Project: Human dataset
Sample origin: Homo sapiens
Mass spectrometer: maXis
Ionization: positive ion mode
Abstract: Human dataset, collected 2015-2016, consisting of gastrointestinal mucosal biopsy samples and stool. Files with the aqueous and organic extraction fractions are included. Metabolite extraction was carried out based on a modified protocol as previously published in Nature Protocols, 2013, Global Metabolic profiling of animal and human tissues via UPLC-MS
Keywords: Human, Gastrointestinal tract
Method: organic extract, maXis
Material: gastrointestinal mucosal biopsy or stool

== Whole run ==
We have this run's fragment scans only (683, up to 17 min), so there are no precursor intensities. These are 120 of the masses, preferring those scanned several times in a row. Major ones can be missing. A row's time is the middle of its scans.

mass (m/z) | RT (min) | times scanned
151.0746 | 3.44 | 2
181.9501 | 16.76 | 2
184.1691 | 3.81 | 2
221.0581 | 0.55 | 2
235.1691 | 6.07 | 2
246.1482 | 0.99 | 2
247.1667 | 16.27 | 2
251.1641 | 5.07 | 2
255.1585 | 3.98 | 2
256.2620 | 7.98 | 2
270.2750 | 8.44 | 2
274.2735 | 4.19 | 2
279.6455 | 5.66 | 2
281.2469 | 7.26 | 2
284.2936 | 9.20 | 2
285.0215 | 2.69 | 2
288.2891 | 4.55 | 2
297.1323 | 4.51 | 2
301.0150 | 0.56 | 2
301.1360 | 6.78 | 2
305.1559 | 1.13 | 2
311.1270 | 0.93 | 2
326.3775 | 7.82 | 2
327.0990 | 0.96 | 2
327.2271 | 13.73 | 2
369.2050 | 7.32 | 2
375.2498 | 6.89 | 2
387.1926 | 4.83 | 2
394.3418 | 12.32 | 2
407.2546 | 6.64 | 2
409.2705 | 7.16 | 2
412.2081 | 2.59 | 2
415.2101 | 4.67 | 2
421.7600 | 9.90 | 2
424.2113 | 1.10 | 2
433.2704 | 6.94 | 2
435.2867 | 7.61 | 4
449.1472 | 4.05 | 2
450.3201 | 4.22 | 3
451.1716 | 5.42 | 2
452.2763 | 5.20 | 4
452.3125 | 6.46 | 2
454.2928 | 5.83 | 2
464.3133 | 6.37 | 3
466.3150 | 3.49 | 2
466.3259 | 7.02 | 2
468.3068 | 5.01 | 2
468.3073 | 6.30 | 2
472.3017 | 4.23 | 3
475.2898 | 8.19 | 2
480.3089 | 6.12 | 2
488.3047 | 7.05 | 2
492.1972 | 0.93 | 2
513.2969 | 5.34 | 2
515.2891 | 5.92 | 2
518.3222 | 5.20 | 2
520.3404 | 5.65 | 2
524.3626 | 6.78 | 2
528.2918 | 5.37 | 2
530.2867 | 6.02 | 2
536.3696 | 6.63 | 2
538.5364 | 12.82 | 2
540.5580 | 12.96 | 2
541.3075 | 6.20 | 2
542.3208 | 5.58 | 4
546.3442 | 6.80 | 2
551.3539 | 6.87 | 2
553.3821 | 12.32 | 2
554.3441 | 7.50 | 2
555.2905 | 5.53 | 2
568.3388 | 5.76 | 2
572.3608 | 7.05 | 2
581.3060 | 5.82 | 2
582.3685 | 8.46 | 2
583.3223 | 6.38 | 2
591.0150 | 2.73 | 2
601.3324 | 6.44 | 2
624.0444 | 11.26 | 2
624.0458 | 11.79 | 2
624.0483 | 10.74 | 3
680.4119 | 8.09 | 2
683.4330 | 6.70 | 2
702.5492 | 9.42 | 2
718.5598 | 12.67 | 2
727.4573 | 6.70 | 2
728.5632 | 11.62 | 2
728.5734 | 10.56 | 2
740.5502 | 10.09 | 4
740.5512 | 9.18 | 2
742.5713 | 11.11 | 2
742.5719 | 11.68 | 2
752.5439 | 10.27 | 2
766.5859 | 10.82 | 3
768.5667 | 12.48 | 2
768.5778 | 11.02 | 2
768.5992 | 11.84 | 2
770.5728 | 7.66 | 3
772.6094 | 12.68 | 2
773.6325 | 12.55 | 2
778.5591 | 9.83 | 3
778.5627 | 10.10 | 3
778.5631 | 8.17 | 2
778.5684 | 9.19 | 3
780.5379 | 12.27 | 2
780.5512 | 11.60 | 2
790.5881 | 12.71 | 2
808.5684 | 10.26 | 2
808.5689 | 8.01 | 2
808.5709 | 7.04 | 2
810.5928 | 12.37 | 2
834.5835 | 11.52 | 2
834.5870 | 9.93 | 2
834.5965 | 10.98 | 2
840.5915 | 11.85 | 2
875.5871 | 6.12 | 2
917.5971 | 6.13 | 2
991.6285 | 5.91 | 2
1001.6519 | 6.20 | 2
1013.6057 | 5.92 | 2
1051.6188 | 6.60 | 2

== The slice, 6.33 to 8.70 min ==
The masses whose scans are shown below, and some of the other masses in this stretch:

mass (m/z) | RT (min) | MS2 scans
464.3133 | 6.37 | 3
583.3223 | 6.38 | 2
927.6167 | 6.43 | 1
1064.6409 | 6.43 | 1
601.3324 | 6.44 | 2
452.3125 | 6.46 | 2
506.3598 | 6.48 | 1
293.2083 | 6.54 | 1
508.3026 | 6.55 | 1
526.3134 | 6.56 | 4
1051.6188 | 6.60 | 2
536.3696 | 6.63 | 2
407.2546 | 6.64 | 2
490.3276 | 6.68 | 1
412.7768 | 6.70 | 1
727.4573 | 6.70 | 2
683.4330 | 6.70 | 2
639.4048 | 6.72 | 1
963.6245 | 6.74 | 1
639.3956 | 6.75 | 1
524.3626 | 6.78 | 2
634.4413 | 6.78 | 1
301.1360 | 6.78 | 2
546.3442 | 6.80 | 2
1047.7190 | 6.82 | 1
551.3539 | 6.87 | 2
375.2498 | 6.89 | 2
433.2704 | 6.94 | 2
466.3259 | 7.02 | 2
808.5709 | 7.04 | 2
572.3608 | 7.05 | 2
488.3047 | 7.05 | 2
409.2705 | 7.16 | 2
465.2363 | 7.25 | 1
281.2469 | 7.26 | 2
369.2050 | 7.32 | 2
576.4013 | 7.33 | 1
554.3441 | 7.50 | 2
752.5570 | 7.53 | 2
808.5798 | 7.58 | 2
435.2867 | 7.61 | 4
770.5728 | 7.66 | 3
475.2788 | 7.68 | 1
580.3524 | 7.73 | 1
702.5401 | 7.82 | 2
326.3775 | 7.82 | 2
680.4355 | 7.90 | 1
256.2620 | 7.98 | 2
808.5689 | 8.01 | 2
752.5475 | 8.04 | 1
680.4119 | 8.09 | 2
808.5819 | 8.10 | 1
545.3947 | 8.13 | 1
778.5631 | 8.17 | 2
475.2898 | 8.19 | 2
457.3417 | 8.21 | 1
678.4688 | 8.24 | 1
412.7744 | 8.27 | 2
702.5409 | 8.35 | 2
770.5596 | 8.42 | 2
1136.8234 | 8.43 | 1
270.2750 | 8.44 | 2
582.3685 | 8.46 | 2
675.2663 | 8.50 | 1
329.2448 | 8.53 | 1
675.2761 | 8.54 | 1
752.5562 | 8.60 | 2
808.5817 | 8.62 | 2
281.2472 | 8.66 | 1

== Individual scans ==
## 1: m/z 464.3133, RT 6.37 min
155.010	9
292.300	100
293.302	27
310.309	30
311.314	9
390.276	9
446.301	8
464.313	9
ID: C23H46NO6P, seen as [M+H]+: LPE O-18:2. The chain is known only by its carbons and double bonds.
Peaks: 155.010 C3H8O5P+ | 292.300 C20H38N+ | 310.309 C20H40NO+ | 390.276 C20H41NO4P+ (loss of C3H6O2) | 446.301 C23H45NO5P+ (loss of H2O) | 464.313 C23H47NO6P+ (precursor)

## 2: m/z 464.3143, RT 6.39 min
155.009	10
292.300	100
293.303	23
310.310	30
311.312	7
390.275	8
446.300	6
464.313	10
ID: [M+H]+ of LPE O-18:2, C23H46NO6P; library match, given at the level the spectrum supports.
Peaks: 155.009 C3H8O5P+ | 292.300 C20H38N+ | 310.310 C20H40NO+ | 390.275 C20H41NO4P+ (loss of C3H6O2) | 446.300 C23H45NO5P+ (loss of H2O) | 464.313 C23H47NO6P+ (precursor)

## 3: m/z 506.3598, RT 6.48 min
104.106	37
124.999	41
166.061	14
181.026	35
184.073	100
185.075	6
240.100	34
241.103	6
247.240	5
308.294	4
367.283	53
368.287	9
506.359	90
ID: A weak lead: LPC O-18:2, C26H52NO6P, [M+H]+. Confidence 0.68.
Peaks: 104.106 C5H14NO+ | 124.999 C2H6O4P+ | 166.061 C5H13NO3P+ | 181.026 C5H10O5P+ | 247.240 C18H31+ | 308.294 C20H38NO+ | 506.359 C26H53NO6P+ (precursor)

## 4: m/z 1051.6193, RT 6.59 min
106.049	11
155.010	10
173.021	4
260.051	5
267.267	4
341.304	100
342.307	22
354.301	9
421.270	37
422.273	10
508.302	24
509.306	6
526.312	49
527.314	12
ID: Ion formula C48H97N2O18P2+; adduct and structure open. Confidence 0.95. Likely class: Glycerophospholipids.
Peaks: 106.049 C3H8NO3+ | 155.010 C3H8O5P+ | 173.021 C3H10O6P+ | 260.051 C6H15NO8P+ | 267.267 C18H35O+

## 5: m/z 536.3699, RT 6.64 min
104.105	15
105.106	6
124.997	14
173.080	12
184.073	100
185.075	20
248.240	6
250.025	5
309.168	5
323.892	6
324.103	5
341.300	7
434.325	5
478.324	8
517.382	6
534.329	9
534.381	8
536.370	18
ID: lysophosphatidylcholine; LPC 19:1; C27H54NO7P; [M+H]+.
Peaks: 104.105 C5H14NO+ | 173.080 C8H13O4+ | 434.325 C26H44NO4+ | 478.324 C24H49NO6P+ (loss of C3H6O) | 536.370 C27H55NO7P+ (precursor)

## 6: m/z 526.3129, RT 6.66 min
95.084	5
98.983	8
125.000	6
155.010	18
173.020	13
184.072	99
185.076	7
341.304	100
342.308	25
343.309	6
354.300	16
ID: [M+H]+ of LPS 18:0, C24H48NO9P. Confidence 0.94.
Peaks: 95.084 C7H11+ | 98.983 H4O4P+ | 155.010 C3H8O5P+ | 173.020 C3H10O6P+ | 341.304 C21H41O3+ | 354.300 C21H40NO3+

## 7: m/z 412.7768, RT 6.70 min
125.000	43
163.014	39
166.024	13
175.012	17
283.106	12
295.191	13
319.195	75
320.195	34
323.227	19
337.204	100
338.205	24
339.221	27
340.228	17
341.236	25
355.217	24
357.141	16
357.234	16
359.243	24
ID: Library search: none. No formula scored well.

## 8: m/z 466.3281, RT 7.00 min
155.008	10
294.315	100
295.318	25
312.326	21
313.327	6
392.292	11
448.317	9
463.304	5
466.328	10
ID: Ion C23H49NO6P+, likely [M+H]+ of C23H48NO6P; structure open. Confidence 0.98.
Chance of each structure for C23H48NO6P [M+H]+: 9% CCCCCCCCC=CCCCCCCCCNCCOP(=O)(O)OCC(O)CO (in silico) | 91% something else
Peaks: 294.315 C20H40N+ | 312.326 C20H42NO+ | 392.292 C20H43NO4P+ (loss of C3H6O2) | 448.317 C23H47NO5P+ (loss of H2O) | 466.328 C23H49NO6P+ (precursor)

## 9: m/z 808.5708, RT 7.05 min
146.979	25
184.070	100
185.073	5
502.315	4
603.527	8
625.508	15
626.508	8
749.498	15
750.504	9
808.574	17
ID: Ion formula probably C42H83NO11P+. This spectrum alone may not be enough to confirm it.

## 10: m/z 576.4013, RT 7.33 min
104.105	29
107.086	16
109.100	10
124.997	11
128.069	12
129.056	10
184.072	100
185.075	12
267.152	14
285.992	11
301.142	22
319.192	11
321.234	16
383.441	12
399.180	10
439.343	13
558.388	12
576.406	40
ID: Lipid: LPC 22:2 (C30H58NO7P, [M+H]+). The chain is known only by its carbons and double bonds.
Peaks: 107.086 C8H11+ | 109.100 C8H13+ | 128.069 C6H10NO2+ | 129.056 C9H7N+• | 301.142 C18H21O4+ | 439.343 C29H45NO2+• | 558.388 C30H57NO6P+ (loss of H2O)

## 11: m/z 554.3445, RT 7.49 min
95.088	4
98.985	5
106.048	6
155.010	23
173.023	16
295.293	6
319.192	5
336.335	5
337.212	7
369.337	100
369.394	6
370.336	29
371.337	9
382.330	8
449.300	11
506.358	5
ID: Ion formula C26H53NO9P+; adduct and structure open. Confidence 1.00. Likely class: Glycerophospholipids.
Peaks: 155.010 C3H8O5P+ | 337.212 C16H34O5P+ | 369.337 C23H45O3+ | 382.330 C23H44NO3+ | 449.300 C23H46O6P+

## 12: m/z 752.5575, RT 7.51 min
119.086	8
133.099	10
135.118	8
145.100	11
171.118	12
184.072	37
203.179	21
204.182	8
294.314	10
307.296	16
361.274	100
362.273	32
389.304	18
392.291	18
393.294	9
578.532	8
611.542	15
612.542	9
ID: Ion formula C43H79NO7P+; adduct and structure open. Confidence 0.99.
Peaks: 119.086 C9H11+ | 145.100 C11H13+ | 203.179 C15H23+ | 294.314 C20H40N+ | 307.296 C21H39O+ | 389.304 C25H41O3+ | 612.542 C37H75NO3P+

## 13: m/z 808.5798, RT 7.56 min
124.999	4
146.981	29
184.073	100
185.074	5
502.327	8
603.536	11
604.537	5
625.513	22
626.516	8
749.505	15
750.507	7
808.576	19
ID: Best formula C44H84NO8P as [M+Na]+; not identified further.
Peaks: 146.981 C2H5NaO4P+ | 749.505 C41H75NaO8P+ (loss of C3H9N) | 808.576 C44H84NNaO8P+ (precursor)

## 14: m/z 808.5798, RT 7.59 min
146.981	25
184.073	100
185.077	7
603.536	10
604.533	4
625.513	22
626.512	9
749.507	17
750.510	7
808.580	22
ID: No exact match. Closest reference: PC 36:1 ([M+Na]+ 810.5983), shifted by -2.0157 (-H2). So [M+Na]+ of C44H84NO8P. The scaffold is a hypothesis.
Peaks: 146.981 C2H5NaO4P+ | 749.507 C41H75NaO8P+ (loss of C3H9N) | 808.580 C44H84NNaO8P+ (precursor)

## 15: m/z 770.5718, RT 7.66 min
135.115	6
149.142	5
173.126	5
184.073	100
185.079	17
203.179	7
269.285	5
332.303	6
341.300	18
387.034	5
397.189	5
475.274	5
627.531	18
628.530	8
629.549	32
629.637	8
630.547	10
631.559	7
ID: Precursor ion composition C43H81NO8P+; no structure assigned.
Peaks: 203.179 C15H23+ | 397.189 C24H30O3P+ | 627.531 C41H71O4+ | 629.549 C41H73O4+ | 631.559 C41H75O4+

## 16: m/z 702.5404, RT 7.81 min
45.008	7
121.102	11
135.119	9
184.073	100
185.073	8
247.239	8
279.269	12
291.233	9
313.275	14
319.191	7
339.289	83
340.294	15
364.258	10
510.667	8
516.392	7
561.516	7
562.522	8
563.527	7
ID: Ion formula C39H77NO7P+; adduct and structure open. Confidence 1.00. Likely class: Glycerophospholipids.
Peaks: 313.275 C22H35N+• | 339.289 C21H39O3+ | 364.258 C18H39NO4P+

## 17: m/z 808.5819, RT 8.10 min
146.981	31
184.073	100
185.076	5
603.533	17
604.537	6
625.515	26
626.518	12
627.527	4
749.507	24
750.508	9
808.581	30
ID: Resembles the [M+Na]+ spectrum of PC 36:1 (m/z 810.5983); the precursor differs by -H2. Likely C44H84NO8P, observed as [M+Na]+. The scaffold is a hypothesis.
Peaks: 146.981 C2H5NaO4P+ | 749.507 C41H75NaO8P+ (loss of C3H9N) | 808.581 C44H84NNaO8P+ (precursor)

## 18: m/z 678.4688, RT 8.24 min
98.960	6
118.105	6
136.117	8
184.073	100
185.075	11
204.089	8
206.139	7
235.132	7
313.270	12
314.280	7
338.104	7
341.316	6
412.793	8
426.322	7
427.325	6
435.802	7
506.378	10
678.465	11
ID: Ion formula probably C35H69NO9P+. Confidence 0.54.
Peaks: 235.132 C14H19O3+ | 341.316 C25H41+ | 678.465 C35H69NO9P+ (precursor)

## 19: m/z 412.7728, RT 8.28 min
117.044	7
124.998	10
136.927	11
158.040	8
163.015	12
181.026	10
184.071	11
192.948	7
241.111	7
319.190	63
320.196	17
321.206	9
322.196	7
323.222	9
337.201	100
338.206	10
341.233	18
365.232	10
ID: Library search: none. No formula scored well. Low-mass fragments fit 117.044 C7H5N2+.

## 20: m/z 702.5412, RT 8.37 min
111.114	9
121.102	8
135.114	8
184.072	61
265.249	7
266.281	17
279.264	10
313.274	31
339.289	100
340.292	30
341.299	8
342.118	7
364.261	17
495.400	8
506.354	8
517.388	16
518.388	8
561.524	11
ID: Ion formula C39H77NO7P+; adduct and structure open. Confidence 1.00. Likely class: Glycerophospholipids.
Peaks: 121.102 C9H13+ | 313.274 C19H37O3+ | 339.289 C21H39O3+ | 561.524 C37H69O3+

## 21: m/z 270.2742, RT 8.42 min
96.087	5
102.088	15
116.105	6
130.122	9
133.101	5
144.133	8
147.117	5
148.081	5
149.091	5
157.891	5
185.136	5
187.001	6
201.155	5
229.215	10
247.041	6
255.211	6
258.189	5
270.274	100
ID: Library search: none. No formula scored well.

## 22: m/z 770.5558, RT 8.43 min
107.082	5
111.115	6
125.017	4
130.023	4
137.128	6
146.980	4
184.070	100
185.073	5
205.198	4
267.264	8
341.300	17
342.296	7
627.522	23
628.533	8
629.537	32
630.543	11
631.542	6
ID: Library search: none. No formula scored well. Mass differences fit C2H8NO4P to 629.537. Low-mass fragments fit 111.115 C8H15+.

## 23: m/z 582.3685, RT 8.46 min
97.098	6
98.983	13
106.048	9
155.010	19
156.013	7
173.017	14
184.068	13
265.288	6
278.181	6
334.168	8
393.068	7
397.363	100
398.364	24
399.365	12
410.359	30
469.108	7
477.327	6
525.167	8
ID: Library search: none. No formula scored well.

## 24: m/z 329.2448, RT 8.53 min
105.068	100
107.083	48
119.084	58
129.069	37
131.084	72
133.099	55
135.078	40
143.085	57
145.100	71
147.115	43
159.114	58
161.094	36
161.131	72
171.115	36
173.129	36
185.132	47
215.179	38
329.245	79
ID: Ion formula probably C22H33O2+. Some main peaks are unassigned, so the spectrum may be mixed.

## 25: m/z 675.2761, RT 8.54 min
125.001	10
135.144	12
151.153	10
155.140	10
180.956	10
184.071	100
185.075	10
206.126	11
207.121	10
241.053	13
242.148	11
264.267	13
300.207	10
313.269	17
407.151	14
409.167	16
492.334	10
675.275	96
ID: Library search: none. No formula scored well.

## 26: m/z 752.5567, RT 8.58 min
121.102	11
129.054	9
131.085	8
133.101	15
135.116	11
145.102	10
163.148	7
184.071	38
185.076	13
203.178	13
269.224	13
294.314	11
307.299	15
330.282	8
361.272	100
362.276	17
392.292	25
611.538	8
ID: Ion formula C43H79NO7P+; adduct and structure open. Confidence 1.00. Likely class: Glycerophospholipids.
Peaks: 129.054 C6H9O3+ | 131.085 C10H11+ | 133.101 C10H13+ | 135.116 C10H15+ | 163.148 C12H19+ | 203.178 C15H23+ | 269.224 C20H29+ | 294.314 C20H40N+ | 307.299 C21H39O+ | 361.272 C23H37O3+ | 611.538 C41H71O3+

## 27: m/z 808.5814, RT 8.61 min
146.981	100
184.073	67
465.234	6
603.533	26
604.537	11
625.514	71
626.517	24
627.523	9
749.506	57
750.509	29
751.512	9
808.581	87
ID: Ion formula C44H84NNaO8P+; adduct and structure open. This scan alone may not settle the call. Confidence 0.93.
Peaks: 146.981 C2H5NaO4P+ | 465.234 C23H39NaO6P+ | 749.506 C41H75NaO8P+ (loss of C3H9N) | 808.581 C44H84NNaO8P+ (precursor)

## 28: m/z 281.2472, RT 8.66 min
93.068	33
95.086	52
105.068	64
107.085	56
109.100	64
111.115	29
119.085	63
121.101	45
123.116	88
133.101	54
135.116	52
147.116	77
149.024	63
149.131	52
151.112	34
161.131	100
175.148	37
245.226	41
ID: Ion formula C18H33O2+; adduct and structure open. Confidence 1.00.
Peaks: 95.086 C7H11+ | 105.068 C8H9+ | 107.085 C8H11+ | 109.100 C8H13+ | 111.115 C8H15+ | 119.085 C9H11+ | 121.101 C9H13+ | 123.116 C9H15+ | 133.101 C10H13+ | 135.116 C10H15+ | 147.116 C11H15+ | 149.131 C11H17+ | 151.112 C10H15O+ | 245.226 C18H29+ (loss of 2 H2O)

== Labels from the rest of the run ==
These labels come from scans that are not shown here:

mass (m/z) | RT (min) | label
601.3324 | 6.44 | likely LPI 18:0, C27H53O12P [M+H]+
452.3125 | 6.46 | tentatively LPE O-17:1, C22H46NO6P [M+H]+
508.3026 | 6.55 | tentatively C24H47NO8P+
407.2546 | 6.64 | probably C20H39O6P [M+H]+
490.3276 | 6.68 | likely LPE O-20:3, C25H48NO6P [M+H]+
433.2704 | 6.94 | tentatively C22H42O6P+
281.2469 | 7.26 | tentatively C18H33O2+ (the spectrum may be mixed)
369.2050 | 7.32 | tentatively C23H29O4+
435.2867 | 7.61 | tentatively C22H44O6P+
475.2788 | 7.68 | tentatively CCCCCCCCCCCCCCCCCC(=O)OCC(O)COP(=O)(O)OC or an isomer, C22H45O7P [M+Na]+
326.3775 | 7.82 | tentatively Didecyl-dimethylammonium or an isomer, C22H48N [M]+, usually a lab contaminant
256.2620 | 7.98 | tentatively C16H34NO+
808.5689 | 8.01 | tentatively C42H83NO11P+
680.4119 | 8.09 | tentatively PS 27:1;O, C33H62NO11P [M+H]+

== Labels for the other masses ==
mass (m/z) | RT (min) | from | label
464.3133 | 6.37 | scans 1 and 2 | putatively LPE O-18:2, C23H46NO6P [M+H]+
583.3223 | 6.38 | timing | probably [M+H-H2O]+ of the molecule that gives 601.3324 (likely LPI 18:0)
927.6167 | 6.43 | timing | probably [2M+H]+ of the molecule that gives 464.3133 (putatively LPE O-18:2)
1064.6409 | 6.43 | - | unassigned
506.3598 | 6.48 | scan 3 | tentatively LPC O-18:2, C26H52NO6P [M+H]+
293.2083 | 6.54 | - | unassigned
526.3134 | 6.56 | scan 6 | LPS 18:0, C24H48NO9P [M+H]+
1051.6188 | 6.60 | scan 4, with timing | probably [2M+H]+ of the molecule that gives 526.3134 (LPS 18:0)
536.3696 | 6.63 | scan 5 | LPC 19:1, C27H54NO7P [M+H]+
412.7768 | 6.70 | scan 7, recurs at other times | unassigned (perhaps background, or a peak's tail)
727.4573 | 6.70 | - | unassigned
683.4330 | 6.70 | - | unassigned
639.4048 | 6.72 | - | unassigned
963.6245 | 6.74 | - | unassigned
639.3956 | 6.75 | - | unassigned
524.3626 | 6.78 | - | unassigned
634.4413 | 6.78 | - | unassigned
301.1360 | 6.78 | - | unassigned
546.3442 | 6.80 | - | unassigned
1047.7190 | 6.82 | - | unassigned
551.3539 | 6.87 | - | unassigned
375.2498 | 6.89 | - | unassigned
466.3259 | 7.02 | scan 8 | probably C23H48NO6P [M+H]+
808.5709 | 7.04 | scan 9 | tentatively C42H83NO11P+
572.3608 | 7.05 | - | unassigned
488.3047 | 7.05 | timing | probably [M+Na]+ of the molecule that gives 466.3259 (C23H48NO6P)
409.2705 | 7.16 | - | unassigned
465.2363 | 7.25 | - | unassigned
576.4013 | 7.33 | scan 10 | LPC 22:2, C30H58NO7P [M+H]+
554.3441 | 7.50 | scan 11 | C26H53NO9P+
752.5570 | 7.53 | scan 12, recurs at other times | C43H79NO7P+ (perhaps background, or a peak's tail)
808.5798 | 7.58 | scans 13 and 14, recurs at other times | probably C44H84NO8P [M+Na]+ (perhaps background, or a peak's tail)
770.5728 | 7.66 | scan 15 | C43H81NO8P+
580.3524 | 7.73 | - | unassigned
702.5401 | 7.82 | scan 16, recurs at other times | C39H77NO7P+ (perhaps background, or a peak's tail)
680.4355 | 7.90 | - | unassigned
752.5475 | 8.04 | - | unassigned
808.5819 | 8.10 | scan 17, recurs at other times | probably C44H84NO8P [M+Na]+ (perhaps background, or a peak's tail)
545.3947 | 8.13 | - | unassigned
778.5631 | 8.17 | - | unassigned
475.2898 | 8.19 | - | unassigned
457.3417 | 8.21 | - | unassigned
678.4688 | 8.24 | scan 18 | tentatively C35H69NO9P+
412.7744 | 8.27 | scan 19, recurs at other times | unassigned (perhaps background, or a peak's tail)
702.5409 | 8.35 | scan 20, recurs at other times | C39H77NO7P+ (perhaps background, or a peak's tail)
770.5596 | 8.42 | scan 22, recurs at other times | unassigned (perhaps background, or a peak's tail)
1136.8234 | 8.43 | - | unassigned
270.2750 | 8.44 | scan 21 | unassigned
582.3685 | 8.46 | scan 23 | unassigned
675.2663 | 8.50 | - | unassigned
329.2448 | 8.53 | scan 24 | tentatively C22H33O2+ (the spectrum may be mixed)
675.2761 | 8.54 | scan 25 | unassigned
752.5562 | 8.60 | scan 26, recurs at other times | C43H79NO7P+ (perhaps background, or a peak's tail)
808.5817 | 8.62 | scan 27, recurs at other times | probably C44H84NNaO8P+ (perhaps background, or a peak's tail)
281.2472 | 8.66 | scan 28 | C18H33O2+

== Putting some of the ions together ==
- At 6.37 min, 2 masses probably come from one molecule, putatively LPE O-18:2 (C23H46NO6P): 464.3133 [M+H]+ and 927.6167 [2M+H]+.
- At 6.44 min, 2 masses probably come from one molecule, likely LPI 18:0 (C27H53O12P): 601.3324 [M+H]+ and 583.3223 [M+H-H2O]+.
- At 6.56 min, 2 masses probably come from one molecule, LPS 18:0 (C24H48NO9P): 526.3134 [M+H]+ and 1051.6188 [2M+H]+.
- At 7.02 min, 2 masses probably come from one molecule, C23H48NO6P: 466.3259 [M+H]+ and 488.3047 [M+Na]+.